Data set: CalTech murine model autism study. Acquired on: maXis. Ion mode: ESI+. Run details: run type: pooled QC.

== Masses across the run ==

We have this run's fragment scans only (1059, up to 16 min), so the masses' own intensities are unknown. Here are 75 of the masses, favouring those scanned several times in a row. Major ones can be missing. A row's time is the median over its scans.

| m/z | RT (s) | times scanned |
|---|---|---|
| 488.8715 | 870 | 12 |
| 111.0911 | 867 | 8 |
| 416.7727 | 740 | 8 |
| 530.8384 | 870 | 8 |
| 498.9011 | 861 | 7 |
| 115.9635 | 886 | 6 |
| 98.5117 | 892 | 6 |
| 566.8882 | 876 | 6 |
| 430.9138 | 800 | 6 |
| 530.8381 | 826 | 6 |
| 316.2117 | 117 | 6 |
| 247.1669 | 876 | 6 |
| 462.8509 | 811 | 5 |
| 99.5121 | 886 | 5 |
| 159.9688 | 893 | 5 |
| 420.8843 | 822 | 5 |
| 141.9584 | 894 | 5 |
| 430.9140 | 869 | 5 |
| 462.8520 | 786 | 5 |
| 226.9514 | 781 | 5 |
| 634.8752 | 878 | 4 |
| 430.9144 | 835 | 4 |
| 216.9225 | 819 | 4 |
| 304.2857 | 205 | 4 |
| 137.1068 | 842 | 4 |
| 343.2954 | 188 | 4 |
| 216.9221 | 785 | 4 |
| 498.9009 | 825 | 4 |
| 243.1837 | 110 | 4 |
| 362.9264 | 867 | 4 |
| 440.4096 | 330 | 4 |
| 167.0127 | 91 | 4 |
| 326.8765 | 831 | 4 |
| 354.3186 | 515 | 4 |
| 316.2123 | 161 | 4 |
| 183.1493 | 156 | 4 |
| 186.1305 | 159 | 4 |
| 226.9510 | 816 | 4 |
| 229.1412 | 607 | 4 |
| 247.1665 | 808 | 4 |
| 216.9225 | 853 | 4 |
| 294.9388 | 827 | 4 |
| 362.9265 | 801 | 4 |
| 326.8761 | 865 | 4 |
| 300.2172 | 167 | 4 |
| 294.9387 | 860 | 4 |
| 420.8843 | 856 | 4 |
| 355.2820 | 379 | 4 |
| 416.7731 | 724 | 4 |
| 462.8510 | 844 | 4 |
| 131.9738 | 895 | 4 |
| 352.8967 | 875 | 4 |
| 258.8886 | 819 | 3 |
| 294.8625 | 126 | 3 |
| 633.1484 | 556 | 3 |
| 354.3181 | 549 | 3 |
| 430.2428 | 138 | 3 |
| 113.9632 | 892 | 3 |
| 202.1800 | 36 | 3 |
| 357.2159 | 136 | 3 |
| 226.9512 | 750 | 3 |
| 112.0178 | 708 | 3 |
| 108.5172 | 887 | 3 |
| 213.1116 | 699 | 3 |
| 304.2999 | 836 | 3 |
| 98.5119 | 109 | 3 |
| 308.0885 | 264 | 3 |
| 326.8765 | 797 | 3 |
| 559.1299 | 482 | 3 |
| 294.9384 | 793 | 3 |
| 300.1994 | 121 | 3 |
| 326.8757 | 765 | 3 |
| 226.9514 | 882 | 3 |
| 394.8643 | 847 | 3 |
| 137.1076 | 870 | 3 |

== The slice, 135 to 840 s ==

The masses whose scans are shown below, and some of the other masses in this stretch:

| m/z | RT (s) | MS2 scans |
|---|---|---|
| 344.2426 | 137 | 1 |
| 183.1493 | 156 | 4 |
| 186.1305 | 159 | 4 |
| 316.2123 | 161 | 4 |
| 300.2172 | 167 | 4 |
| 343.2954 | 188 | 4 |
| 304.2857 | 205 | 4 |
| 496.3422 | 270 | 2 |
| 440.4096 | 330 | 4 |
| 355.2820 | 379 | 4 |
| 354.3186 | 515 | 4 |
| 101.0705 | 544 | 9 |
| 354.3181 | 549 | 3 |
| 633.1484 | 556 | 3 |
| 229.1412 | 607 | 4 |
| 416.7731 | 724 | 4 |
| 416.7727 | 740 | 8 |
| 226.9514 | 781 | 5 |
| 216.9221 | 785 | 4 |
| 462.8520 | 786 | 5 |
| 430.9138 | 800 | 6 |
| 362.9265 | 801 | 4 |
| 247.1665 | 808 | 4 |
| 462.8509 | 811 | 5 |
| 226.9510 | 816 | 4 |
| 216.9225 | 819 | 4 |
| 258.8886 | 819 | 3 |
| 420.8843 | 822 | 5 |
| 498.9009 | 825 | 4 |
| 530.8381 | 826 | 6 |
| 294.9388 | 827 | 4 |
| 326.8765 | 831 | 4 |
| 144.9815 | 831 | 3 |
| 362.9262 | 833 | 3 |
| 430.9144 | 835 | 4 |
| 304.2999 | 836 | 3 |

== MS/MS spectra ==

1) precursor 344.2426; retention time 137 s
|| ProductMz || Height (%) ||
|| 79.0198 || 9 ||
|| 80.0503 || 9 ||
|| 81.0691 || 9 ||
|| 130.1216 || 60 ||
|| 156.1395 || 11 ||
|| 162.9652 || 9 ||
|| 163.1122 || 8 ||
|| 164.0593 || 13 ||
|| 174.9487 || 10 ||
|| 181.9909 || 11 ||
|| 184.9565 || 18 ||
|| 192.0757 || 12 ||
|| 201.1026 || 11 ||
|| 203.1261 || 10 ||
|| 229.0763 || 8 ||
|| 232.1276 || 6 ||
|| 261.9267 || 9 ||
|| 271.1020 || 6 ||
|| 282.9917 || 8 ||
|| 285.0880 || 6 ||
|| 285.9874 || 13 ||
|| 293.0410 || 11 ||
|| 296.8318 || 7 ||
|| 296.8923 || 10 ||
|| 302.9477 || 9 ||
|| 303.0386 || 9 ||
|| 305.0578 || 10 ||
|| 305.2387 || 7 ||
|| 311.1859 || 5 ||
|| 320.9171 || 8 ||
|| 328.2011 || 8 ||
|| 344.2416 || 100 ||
Unassigned.

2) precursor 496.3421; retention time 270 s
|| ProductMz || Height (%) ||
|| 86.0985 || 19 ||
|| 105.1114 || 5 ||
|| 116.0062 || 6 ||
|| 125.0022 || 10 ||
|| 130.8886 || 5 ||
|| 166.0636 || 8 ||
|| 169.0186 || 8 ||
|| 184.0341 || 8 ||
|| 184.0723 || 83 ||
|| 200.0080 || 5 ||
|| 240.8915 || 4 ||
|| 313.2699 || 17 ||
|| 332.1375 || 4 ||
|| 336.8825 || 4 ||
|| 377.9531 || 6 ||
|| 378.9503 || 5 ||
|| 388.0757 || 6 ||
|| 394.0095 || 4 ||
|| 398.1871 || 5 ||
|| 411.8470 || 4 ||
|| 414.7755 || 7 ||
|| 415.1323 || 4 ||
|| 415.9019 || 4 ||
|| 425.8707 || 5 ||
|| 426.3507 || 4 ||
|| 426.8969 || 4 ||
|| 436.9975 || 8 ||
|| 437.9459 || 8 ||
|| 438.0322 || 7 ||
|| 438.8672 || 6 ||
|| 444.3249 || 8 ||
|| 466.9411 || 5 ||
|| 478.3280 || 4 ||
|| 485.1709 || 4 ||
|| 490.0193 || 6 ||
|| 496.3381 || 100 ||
Tentative composition C24H51NO7P+. Estimated probability 0.90. Likely class: Glycerophospholipids.
Peaks: 496.3381 C24H51NO7P+ (precursor) | 478.3280 C24H49NO6P+ (H2O lost) | 184.0723 C5H15NO4P+

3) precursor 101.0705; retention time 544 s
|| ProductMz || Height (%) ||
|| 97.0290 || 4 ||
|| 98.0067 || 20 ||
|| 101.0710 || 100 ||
Tentative composition C4H9N2O+. This scan alone may not settle the call.

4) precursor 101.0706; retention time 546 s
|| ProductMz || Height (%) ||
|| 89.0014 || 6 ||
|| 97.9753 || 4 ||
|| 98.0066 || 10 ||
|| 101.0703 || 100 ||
Tentative composition C4H9N2O+. This scan alone may not settle the call.

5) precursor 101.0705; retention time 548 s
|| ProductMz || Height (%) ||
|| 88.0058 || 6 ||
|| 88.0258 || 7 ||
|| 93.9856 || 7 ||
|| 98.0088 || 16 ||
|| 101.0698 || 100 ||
Tentative composition C4H9N2O+.

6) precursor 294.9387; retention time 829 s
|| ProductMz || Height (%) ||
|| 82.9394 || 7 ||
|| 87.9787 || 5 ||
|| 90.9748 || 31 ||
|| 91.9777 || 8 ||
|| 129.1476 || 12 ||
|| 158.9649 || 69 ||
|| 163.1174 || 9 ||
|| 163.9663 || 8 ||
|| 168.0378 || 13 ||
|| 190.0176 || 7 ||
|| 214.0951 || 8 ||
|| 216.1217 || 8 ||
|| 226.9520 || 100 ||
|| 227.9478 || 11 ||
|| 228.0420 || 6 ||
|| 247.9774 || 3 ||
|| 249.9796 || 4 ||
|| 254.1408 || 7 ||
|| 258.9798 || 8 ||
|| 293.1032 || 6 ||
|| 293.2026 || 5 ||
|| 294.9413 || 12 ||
Reads as salt cluster ion. Estimated probability 0.80.

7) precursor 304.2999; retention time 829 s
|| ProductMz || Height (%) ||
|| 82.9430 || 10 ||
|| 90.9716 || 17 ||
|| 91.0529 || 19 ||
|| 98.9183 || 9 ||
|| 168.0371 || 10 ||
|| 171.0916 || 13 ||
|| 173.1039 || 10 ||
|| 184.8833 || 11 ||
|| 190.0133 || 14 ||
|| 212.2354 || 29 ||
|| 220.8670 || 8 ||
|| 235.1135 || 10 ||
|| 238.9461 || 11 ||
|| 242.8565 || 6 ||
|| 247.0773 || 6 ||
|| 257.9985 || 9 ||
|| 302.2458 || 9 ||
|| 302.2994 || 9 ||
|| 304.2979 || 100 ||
The ion is C21H38N+.

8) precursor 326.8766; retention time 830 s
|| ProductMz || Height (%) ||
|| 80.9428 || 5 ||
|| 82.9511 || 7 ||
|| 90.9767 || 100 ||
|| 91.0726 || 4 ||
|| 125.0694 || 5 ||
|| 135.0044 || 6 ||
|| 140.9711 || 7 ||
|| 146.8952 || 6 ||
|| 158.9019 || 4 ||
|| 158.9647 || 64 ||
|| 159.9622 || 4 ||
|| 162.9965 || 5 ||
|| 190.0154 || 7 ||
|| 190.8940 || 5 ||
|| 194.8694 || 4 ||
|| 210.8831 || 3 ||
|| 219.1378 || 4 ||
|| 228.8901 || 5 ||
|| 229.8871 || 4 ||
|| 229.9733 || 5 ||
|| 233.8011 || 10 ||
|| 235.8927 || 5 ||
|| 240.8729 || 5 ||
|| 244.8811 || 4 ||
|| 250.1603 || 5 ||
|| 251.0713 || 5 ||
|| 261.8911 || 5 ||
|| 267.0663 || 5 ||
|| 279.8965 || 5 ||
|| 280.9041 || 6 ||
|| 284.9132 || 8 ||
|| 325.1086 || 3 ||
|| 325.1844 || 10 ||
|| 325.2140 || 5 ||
Reads as inorganic or metal-containing ion. This scan alone may not settle the call. Estimated probability 0.66.

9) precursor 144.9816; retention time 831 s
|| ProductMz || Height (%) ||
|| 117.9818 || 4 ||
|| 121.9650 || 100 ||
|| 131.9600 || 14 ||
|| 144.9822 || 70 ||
Reads as inorganic or metal-containing ion. Estimated probability 0.80.

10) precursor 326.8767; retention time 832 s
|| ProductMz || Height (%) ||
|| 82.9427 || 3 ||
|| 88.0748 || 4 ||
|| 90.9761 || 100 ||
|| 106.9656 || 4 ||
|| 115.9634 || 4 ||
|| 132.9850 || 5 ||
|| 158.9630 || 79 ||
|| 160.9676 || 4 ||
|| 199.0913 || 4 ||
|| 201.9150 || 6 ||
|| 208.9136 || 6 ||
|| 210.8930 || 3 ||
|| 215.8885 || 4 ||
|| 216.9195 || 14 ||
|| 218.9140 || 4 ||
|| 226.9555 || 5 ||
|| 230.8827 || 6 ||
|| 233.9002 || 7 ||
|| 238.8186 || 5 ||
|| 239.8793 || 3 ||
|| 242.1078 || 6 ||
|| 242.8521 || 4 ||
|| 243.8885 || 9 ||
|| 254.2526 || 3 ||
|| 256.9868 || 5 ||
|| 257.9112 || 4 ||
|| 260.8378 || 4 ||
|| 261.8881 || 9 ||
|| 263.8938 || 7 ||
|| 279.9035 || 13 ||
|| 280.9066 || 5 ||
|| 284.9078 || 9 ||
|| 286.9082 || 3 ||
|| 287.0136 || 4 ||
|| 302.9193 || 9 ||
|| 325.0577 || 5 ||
Reads as inorganic or metal-containing ion. This scan alone may not settle the call. Estimated probability 0.61.

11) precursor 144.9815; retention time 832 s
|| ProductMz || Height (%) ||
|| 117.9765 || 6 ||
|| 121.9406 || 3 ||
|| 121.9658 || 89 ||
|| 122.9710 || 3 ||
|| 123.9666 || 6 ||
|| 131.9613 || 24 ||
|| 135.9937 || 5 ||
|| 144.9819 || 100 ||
Reads as inorganic or metal-containing ion. Estimated probability 0.80.

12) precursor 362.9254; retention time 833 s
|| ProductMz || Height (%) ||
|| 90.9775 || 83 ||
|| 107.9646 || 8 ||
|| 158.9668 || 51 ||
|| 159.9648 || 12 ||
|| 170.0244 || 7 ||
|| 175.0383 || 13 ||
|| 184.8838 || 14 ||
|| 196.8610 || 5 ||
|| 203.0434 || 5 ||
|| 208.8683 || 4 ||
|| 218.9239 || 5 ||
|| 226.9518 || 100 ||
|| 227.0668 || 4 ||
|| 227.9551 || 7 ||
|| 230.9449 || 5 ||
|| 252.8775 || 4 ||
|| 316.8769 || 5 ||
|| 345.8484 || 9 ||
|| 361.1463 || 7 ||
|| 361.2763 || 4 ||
Reads as salt cluster ion. Estimated probability 0.80.

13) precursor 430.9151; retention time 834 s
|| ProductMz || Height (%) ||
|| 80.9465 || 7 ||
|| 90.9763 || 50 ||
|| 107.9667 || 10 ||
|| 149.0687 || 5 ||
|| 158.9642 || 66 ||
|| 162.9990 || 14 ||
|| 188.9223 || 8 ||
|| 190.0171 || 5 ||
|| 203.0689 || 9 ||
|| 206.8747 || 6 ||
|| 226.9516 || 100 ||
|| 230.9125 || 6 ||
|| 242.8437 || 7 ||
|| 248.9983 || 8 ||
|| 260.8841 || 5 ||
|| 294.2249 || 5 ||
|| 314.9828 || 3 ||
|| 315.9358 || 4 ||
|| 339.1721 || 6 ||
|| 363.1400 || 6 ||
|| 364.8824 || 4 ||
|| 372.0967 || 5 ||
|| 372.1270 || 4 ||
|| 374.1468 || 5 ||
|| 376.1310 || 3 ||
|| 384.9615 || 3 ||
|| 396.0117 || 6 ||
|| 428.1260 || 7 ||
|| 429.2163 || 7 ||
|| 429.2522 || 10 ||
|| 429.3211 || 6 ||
Reads as salt cluster ion. Estimated probability 0.80.

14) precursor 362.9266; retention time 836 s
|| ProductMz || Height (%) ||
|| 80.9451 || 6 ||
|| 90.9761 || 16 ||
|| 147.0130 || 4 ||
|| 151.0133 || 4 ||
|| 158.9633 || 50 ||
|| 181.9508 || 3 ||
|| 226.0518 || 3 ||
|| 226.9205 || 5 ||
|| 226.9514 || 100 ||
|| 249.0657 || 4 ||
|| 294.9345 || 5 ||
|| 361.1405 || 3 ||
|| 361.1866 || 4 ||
Reads as salt cluster ion. Estimated probability 0.80.

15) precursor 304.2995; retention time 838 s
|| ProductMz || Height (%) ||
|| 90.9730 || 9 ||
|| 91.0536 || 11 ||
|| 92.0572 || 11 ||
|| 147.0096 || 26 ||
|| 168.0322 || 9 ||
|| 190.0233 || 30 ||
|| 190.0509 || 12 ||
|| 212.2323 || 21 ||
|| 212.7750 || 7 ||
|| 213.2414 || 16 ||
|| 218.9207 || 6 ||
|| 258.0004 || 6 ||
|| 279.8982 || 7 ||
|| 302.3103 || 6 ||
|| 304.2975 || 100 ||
The ion is C21H38N+.

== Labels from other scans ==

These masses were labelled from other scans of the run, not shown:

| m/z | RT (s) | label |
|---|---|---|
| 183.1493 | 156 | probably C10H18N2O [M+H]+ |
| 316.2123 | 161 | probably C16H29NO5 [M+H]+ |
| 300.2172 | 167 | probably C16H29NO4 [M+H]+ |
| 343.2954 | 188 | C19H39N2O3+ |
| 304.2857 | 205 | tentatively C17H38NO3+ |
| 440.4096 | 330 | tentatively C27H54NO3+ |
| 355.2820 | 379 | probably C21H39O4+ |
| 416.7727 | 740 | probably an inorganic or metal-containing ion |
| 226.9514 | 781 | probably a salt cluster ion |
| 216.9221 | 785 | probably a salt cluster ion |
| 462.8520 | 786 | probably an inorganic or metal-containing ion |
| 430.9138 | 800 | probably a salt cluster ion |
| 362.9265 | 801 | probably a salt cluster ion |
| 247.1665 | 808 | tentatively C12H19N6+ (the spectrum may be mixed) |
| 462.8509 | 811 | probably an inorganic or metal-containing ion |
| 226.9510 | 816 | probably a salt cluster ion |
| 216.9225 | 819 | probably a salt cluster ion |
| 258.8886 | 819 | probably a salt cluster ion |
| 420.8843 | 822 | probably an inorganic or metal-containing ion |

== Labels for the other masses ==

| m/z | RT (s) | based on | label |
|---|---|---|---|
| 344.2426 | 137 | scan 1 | not assigned |
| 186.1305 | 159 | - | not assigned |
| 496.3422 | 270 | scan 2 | tentatively C24H51NO7P+ |
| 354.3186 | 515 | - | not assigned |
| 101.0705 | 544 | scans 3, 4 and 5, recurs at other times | tentatively C4H9N2O+ (perhaps background, or a peak's tail) |
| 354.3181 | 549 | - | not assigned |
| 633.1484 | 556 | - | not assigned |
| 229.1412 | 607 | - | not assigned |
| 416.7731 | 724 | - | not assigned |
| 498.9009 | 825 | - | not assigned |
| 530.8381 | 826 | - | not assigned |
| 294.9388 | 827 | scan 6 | probably a salt cluster ion |
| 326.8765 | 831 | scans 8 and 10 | probably an inorganic or metal-containing ion |
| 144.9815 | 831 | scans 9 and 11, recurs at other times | probably an inorganic or metal-containing ion (perhaps background, or a peak's tail) |
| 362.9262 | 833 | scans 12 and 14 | probably a salt cluster ion |
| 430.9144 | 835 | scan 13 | probably a salt cluster ion |
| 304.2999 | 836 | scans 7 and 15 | probably C21H38N+ |